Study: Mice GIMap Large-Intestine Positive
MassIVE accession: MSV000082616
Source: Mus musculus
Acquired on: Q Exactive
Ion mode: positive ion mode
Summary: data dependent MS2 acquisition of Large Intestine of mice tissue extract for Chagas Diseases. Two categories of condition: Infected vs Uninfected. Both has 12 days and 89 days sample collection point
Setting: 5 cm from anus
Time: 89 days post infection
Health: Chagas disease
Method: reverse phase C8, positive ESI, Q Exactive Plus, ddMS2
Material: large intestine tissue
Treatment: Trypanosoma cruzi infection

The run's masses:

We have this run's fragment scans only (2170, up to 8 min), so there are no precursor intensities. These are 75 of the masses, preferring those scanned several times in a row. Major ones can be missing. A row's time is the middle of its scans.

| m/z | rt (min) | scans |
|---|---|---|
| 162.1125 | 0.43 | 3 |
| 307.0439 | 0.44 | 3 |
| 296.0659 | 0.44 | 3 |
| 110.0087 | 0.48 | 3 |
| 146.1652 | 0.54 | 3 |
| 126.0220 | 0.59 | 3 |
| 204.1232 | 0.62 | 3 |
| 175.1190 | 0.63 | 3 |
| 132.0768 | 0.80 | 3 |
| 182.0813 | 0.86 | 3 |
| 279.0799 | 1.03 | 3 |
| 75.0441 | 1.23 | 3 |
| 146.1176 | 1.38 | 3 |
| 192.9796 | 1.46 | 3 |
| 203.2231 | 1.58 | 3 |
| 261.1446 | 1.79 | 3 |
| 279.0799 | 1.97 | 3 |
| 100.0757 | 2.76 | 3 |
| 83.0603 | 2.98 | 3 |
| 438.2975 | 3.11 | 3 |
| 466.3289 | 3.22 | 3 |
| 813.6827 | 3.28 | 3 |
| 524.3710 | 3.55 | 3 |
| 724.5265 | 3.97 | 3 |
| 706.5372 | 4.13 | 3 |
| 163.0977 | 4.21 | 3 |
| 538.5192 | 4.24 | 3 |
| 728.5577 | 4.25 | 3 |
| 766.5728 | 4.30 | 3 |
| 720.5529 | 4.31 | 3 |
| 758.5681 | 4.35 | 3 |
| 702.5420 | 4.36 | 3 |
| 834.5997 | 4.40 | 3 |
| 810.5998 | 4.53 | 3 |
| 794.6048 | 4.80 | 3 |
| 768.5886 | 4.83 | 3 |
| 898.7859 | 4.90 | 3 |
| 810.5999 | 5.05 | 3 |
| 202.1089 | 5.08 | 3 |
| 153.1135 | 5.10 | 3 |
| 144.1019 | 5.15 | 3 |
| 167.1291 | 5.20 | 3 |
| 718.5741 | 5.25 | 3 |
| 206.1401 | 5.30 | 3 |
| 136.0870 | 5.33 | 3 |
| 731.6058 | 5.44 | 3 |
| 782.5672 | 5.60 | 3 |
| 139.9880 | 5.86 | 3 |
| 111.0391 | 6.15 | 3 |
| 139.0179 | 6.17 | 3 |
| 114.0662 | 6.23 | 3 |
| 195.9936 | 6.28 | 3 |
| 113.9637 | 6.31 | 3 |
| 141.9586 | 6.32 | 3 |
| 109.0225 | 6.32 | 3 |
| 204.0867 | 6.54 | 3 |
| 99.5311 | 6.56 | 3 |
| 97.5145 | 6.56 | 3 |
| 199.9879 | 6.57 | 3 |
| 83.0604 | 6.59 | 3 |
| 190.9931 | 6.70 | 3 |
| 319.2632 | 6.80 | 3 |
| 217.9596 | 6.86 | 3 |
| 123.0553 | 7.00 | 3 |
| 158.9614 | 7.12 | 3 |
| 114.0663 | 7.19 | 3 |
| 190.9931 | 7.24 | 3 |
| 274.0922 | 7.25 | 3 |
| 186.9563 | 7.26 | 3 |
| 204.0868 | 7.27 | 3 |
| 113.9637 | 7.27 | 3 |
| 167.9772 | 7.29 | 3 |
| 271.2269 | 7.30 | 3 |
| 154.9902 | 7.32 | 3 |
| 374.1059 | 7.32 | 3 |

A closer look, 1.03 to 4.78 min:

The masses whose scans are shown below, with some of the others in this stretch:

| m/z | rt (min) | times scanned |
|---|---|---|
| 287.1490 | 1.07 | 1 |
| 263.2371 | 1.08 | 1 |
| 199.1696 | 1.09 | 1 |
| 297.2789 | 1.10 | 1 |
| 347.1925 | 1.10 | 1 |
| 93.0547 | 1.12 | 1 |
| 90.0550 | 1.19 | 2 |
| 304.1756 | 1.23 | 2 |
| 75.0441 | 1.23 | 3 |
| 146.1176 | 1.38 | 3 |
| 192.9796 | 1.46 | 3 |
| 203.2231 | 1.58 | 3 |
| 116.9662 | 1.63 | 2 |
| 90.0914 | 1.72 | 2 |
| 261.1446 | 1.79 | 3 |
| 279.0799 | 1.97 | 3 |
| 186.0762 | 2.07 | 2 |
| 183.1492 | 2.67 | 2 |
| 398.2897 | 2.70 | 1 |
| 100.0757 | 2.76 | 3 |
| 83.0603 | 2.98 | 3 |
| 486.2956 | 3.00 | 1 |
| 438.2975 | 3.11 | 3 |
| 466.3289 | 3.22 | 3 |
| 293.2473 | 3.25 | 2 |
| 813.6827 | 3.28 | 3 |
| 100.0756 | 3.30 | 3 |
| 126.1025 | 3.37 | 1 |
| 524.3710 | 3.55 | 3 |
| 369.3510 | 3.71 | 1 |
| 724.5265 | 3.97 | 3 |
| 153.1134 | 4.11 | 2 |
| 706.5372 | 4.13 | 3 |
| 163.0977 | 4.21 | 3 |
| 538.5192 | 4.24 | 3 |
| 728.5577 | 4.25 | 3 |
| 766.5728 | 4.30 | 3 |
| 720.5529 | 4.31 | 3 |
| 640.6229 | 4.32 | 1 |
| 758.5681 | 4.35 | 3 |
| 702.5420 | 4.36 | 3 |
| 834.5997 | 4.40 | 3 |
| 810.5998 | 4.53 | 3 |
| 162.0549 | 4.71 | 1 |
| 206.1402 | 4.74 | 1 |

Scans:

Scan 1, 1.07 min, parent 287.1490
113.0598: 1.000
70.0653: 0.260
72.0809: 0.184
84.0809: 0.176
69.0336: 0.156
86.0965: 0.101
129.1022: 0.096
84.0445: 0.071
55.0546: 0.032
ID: By mass alone: 129.1022 C6H13N2O+, 113.0598 C6H9O2+, 86.0965 C5H12N+, 84.0809 C5H10N+, 84.0445 C4H6NO+, 72.0809 C4H10N+, 70.0653 C4H8N+, 69.0336 C4H5O+. Commonly read as 84.0809 (lysine or pipecolate immonium), 70.0653 (proline immonium), though other structures fit.

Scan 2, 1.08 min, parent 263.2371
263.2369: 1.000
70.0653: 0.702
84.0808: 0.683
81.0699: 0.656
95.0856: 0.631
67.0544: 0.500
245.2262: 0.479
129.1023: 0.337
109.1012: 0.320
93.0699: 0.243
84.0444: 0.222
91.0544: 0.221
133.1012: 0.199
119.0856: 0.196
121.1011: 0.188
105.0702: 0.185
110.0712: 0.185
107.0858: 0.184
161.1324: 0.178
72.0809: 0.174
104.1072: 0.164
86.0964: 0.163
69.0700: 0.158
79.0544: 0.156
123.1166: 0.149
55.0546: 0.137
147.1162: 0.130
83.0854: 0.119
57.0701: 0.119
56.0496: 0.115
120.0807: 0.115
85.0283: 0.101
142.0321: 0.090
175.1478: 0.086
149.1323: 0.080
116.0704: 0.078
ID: Losses from the precursor: H2O to 245.2262. By mass alone: 161.1324 C12H17+, 149.1323 C11H17+, 133.1012 C10H13+, 123.1166 C9H15+, 121.1011 C9H13+, 119.0856 C9H11+, 109.1012 C8H13+, 107.0858 C8H11+, 105.0702 C8H9+, 95.0856 C7H11+, 93.0699 C7H9+, 91.0544 C7H7+, 83.0854 C6H11+, 81.0699 C6H9+, 79.0544 C6H7+, 69.0700 C5H9+, 67.0544 C5H7+, 57.0701 C4H9+, 56.0496 C3H6N+, 55.0546 C4H7+. Commonly read as 91.0544 (benzyl or tropylium), though other structures fit.

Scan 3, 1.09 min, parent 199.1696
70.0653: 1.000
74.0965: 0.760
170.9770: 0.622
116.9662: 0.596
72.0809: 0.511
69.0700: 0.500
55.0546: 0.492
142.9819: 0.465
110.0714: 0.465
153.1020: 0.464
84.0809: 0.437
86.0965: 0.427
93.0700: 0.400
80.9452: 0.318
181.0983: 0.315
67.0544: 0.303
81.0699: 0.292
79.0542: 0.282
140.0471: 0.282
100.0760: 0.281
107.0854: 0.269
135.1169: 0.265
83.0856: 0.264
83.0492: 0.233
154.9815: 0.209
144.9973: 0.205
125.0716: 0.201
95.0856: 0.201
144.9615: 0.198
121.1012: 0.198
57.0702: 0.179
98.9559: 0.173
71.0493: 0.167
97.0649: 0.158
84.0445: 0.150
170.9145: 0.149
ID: By mass alone: 97.0649 C6H9O+, 95.0856 C7H11+, 83.0856 C6H11+, 83.0492 C5H7O+, 81.0699 C6H9+, 71.0493 C4H7O+, 69.0700 C5H9+, 67.0544 C5H7+, 57.0702 C4H9+, 55.0546 C4H7+.

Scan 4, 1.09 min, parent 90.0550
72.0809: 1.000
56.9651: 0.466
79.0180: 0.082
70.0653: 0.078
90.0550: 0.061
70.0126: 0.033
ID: The ion is C3H8NO2+. Much of the strong signal is not assigned to this ion.

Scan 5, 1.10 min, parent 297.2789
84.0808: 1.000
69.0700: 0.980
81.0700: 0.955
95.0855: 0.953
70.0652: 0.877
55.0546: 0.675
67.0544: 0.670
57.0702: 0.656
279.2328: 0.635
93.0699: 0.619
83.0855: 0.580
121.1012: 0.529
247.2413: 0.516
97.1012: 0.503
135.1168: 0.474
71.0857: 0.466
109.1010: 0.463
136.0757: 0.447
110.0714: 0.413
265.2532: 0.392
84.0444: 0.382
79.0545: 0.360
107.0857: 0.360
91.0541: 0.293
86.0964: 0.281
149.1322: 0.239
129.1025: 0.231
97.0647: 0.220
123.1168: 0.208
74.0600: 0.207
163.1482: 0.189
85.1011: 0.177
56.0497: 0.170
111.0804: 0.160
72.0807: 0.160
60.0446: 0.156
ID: Losses from the precursor: CH4O to 265.2532. By mass alone: 123.1168 C9H15+, 111.0804 C7H11O+, 109.1010 C8H13+, 97.1012 C7H13+, 97.0647 C6H9O+, 95.0855 C7H11+, 93.0699 C7H9+, 91.0541 C7H7+, 86.0964 C5H12N+, 85.1011 C6H13+, 84.0808 C5H10N+, 84.0444 C4H6NO+, 83.0855 C6H11+, 81.0700 C6H9+, 79.0545 C6H7+, 74.0600 C3H8NO+, 72.0807 C4H10N+, 71.0857 C5H11+, 70.0652 C4H8N+, 69.0700 C5H9+, 67.0544 C5H7+, 60.0446 C2H6NO+, 57.0702 C4H9+, 56.0497 C3H6N+, 55.0546 C4H7+. Commonly read as 91.0541 (benzyl or tropylium), 86.0964 (leucine or isoleucine immonium), 84.0808 (lysine or pipecolate immonium), though other structures fit.

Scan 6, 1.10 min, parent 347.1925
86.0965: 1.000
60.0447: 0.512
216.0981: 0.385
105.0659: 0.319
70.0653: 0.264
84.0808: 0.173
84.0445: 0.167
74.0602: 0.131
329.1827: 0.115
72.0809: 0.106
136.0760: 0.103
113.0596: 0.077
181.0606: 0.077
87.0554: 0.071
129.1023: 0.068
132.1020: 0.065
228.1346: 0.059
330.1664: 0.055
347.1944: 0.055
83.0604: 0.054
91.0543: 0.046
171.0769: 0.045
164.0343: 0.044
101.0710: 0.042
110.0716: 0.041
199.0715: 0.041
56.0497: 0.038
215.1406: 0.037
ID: [M+H]+ of C14H26N4O6; a weak lead is Ser-Gln-Ile, CCC(C)C(NC(=O)C(CCC(N)=O)NC(=O)C(N)CO)C(=O)O or something close to it. (p = 0.52). Class: Carboxylic acids and derivatives.
Candidates for C14H26N4O6 [M+H]+, with the chance of each: Ser-Gln-Ile, CCC(C)C(NC(=O)C(CCC(N)=O)NC(=O)C(N)CO)C(=O)O: 0.13; Ser-Gln-Leu, CC(C)CC(NC(=O)C(CCC(N)=O)NC(=O)C(N)CO)C(=O)O: 0.10; none of these: 0.77
Assigned peaks: 60.0447 C2H6NO+; 70.0653 C4H8N+; 72.0809 C4H10N+; 74.0602 C3H8NO+; 83.0604 C4H7N2+; 84.0445 C4H6NO+; 84.0808 C5H10N+; 86.0965 C5H12N+; 87.0554 C3H7N2O+; 91.0543 C7H7+; 101.0710 C4H9N2O+; 105.0659 C3H9N2O2+; 110.0716 C5H8N3+; 113.0596 C6H9O2+; 129.1023 C6H13N2O+; 132.1020 C6H14NO2+; 136.0760 C8H10NO+; 164.0343 C8H6NO3+; 171.0769 C7H11N2O3+; 181.0606 C8H9N2O3+; 199.0715 C8H11N2O4+; 216.0981 C8H14N3O4+; 228.1346 C10H18N3O3+; 329.1827 C14H25N4O5+; 330.1664 C14H24N3O6+; 347.1944 precursor

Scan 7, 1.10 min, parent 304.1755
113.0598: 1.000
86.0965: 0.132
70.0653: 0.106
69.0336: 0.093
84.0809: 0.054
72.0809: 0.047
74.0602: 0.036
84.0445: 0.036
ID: [M+NH4]+ of C14H22O6, probably C=C(C)C(=O)OCCOCCOCCOC(=O)C(=C)C. (p = 0.73).
Candidates for C14H22O6 [M+NH4]+, with the chance of each: C=C(C)C(=O)OCCOCCOCCOC(=O)C(=C)C: 0.73; none of these: 0.27
Assigned peaks: 69.0336 C4H5O+; 113.0598 C6H9O2+

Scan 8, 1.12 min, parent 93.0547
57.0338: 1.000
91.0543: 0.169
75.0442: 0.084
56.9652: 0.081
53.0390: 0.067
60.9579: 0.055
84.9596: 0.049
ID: Tentatively Glycerol, OCC(O)CO (C3H8O3, [M+H]+). (p = 0.57).
Candidates for C3H8O3 [M+H]+, with the chance of each: Glycerol, OCC(O)CO: 0.57; none of these: 0.43
Assigned peaks: 57.0338 C3H5O+; 75.0442 C3H7O2+

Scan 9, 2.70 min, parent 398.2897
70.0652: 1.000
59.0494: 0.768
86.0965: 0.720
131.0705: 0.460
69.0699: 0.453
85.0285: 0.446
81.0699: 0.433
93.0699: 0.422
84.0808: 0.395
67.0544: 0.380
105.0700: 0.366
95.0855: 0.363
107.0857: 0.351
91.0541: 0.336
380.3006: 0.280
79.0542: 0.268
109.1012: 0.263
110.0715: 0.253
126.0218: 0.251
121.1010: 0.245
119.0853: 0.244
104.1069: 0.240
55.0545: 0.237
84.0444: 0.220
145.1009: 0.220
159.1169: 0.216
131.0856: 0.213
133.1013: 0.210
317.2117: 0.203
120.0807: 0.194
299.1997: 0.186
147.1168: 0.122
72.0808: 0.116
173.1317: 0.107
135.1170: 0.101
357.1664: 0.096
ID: [M+H]+ of CAR 15:2;O, C22H39NO5 (rule-based lipid annotation).
Assigned peaks: 55.0545 C4H7+; 59.0494 C3H7O+; 67.0544 C5H7+; 69.0699 C5H9+; 70.0652 C4H8N+; 72.0808 C4H10N+; 79.0542 C6H7+; 81.0699 C6H9+; 84.0444 C4H6NO+; 84.0808 C5H10N+; 85.0285 C4H5O2+; 86.0965 C5H12N+; 91.0541 C7H7+; 93.0699 C7H9+; 95.0855 C7H11+; 104.1069 C5H14NO+; 105.0700 C8H9+; 107.0857 C8H11+; 109.1012 C8H13+; 119.0853 C9H11+; 120.0807 C8H10N+; 121.1010 C9H13+; 131.0705 C6H11O3+; 131.0856 C10H11+; 133.1013 C10H13+; 135.1170 C10H15+; 145.1009 C11H13+; 147.1168 C11H15+; 159.1169 C12H15+; 173.1317 C13H17+; 299.1997 C20H27O2+; 317.2117 C20H29O3+

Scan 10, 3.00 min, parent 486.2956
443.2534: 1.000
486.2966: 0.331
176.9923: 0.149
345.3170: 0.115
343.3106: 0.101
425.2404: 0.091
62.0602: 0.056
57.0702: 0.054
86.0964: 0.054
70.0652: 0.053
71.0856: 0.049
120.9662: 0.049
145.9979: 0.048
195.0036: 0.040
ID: A weak lead: LPE O-18:2, C23H46NO6P, [M+Na]+. (p = 0.67).
Assigned peaks: 57.0702 C4H9+; 62.0602 C2H8NO+; 70.0652 C4H8N+; 71.0856 C5H11+; 86.0964 C5H12N+; 145.9979 C2H6NNaO3P+; 176.9923 C3H7NaO5P+; 195.0036 C3H9NaO6P+; 443.2534 C21H41NaO6P+; 486.2966 precursor

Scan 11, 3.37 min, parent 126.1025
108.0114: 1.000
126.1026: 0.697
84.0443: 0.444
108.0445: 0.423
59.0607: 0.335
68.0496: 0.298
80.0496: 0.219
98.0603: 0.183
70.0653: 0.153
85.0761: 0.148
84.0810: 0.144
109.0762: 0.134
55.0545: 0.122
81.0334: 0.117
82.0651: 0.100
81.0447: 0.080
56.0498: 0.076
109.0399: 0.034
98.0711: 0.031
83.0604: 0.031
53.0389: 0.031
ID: Ion C6H12N3+, likely [M+H]+ of C6H11N3; structure open.

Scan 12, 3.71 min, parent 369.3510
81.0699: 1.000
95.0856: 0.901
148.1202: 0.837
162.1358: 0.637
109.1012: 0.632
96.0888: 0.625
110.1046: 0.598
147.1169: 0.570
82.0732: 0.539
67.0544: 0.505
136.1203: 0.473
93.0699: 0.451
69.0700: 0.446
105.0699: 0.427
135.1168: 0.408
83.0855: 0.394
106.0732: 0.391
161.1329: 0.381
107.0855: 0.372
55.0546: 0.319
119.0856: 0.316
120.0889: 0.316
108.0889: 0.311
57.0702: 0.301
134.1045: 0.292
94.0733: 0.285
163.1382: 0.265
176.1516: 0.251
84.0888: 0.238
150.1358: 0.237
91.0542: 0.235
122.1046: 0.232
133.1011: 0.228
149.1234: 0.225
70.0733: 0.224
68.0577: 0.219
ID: Best ion formula, uncertain: C27H45+. (p = 0.78).
Assigned peaks: 55.0546 C4H7+; 57.0702 C4H9+; 67.0544 C5H7+; 69.0700 C5H9+; 81.0699 C6H9+; 83.0855 C6H11+; 91.0542 C7H7+; 93.0699 C7H9+; 95.0856 C7H11+; 105.0699 C8H9+; 107.0855 C8H11+; 109.1012 C8H13+; 119.0856 C9H11+; 133.1011 C10H13+; 135.1168 C10H15+; 147.1169 C11H15+; 161.1329 C12H17+

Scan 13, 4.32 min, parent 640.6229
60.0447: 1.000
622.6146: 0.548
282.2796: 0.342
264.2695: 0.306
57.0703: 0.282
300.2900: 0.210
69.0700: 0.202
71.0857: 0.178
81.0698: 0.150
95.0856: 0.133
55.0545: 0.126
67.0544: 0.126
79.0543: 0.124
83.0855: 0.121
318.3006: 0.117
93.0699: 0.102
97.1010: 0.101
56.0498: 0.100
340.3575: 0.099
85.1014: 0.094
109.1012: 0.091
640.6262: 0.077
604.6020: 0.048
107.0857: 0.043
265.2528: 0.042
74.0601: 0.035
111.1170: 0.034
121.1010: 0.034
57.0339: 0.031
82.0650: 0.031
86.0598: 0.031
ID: A weak lead: Cer 40:0;O3, C40H81NO4, [M+H]+. (p = 0.62).
Assigned peaks: 55.0545 C4H7+; 56.0498 C3H6N+; 57.0703 C4H9+; 60.0447 C2H6NO+; 67.0544 C5H7+; 69.0700 C5H9+; 71.0857 C5H11+; 79.0543 C6H7+; 81.0698 C6H9+; 83.0855 C6H11+; 85.1014 C6H13+; 93.0699 C7H9+; 95.0856 C7H11+; 97.1010 C7H13+; 107.0857 C8H11+; 109.1012 C8H13+; 264.2695 C18H34N+; 265.2528 C18H33O+; 282.2796 C18H36NO+; 300.2900 C18H38NO2+; 318.3006 C18H40NO3+; 340.3575 C22H46NO+; 604.6020 C40H78NO2+; 622.6146 C40H80NO3+; 640.6262 precursor

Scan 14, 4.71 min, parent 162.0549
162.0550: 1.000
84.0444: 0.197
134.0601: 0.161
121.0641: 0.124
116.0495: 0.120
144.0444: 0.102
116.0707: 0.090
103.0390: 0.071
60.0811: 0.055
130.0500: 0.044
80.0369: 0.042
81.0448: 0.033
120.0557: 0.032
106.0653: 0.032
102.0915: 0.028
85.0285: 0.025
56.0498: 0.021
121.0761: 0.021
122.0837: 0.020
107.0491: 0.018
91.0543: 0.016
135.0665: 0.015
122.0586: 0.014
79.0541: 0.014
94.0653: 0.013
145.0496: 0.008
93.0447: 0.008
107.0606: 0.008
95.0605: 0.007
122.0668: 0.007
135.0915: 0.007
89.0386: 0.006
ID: Ion C9H8NO2+, likely [M+H]+ of C9H7NO2; structure open.

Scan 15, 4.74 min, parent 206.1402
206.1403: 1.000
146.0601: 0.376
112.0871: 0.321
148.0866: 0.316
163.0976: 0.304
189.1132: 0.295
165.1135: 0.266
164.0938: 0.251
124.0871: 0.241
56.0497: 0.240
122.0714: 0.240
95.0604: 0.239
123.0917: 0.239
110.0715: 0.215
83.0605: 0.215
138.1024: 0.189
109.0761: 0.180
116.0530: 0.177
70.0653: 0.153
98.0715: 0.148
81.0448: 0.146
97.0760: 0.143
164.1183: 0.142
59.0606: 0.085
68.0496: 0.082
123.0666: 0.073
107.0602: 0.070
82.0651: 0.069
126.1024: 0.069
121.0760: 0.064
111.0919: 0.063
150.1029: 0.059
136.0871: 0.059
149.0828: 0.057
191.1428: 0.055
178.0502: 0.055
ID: The ion is C10H16N5+. A better scan would help confirm this. (p = 0.92).
Assigned peaks: 56.0497 C3H6N+; 59.0606 C2H7N2+; 68.0496 C4H6N+; 70.0653 C4H8N+; 81.0448 C4H5N2+; 82.0651 C5H8N+; 83.0605 C4H7N2+; 95.0604 C5H7N2+; 97.0760 C5H9N2+; 98.0715 C4H8N3+; 107.0602 C6H7N2+; 109.0761 C6H9N2+; 110.0715 C5H8N3+; 111.0919 C6H11N2+; 112.0871 C5H10N3+; 121.0760 C7H9N2+; 122.0714 C6H8N3+; 123.0666 C5H7N4+; 123.0917 C7H11N2+; 124.0871 C6H10N3+; 126.1024 C6H12N3+; 136.0871 C7H10N3+; 138.1024 C7H12N3+; 148.0866 C8H10N3+; 149.0828 C7H9N4+; 150.1029 C8H12N3+; 163.0976 C8H11N4+; 164.0938 C7H10N5+; 164.1183 C9H14N3+; 165.1135 C8H13N4+; 189.1132 C10H13N4+; 206.1403 precursor

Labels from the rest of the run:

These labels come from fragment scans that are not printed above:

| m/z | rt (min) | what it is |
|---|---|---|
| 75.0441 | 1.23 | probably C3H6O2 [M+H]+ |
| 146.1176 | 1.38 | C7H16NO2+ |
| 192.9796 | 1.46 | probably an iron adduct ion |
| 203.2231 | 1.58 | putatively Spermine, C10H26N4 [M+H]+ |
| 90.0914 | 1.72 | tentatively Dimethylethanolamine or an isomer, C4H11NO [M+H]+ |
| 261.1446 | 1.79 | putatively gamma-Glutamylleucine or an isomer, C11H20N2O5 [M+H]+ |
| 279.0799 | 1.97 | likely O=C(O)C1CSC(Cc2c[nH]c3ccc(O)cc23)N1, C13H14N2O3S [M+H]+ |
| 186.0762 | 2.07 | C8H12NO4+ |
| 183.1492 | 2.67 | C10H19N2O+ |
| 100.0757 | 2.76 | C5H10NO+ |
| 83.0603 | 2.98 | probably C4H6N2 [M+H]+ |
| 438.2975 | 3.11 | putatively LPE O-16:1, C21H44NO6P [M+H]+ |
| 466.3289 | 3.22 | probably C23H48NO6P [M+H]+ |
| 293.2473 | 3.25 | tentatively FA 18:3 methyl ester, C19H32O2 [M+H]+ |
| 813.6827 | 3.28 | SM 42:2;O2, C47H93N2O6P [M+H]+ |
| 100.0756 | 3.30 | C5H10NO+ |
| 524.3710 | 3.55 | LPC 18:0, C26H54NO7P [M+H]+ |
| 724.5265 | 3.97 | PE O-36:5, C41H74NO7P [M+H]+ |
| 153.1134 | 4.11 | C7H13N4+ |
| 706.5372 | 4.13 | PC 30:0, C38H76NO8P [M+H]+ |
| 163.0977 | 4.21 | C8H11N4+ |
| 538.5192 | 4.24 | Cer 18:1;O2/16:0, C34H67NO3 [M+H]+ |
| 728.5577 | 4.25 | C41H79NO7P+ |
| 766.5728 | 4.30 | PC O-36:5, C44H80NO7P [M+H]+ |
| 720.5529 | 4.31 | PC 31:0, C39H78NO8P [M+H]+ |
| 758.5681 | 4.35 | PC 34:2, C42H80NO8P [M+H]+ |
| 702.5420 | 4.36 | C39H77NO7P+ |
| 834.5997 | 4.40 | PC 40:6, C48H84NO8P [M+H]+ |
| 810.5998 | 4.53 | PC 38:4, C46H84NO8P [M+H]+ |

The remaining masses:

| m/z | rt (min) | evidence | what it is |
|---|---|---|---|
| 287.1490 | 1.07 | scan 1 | unknown |
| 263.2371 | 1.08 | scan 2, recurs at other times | unknown (perhaps background, or a peak's tail) |
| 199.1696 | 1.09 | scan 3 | unknown |
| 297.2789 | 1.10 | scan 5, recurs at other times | unknown (perhaps background, or a peak's tail) |
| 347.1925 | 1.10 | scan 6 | tentatively Ser-Gln-Ile or an isomer, C14H26N4O6 [M+H]+ |
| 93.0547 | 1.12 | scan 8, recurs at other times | tentatively Glycerol, C3H8O3 [M+H]+ (perhaps background, or a peak's tail) |
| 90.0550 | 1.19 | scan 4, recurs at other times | probably C3H8NO2+ (the spectrum may be mixed) (perhaps background, or a peak's tail) |
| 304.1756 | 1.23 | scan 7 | likely C=C(C)C(=O)OCCOCCOCCOC(=O)C(=C)C, C14H22O6 [M+NH4]+, usually a lab contaminant |
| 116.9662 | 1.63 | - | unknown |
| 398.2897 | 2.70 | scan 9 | CAR 15:2;O, C22H39NO5 [M+H]+ |
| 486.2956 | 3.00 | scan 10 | tentatively LPE O-18:2, C23H46NO6P [M+Na]+ |
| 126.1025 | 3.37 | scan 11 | probably C6H11N3 [M+H]+ |
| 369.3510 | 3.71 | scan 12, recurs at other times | tentatively C27H45+ (perhaps background, or a peak's tail) |
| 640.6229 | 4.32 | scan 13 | tentatively Cer 40:0;O3, C40H81NO4 [M+H]+ |
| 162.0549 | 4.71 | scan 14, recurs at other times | probably C9H7NO2 [M+H]+ (perhaps background, or a peak's tail) |
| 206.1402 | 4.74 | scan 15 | probably C10H16N5+ |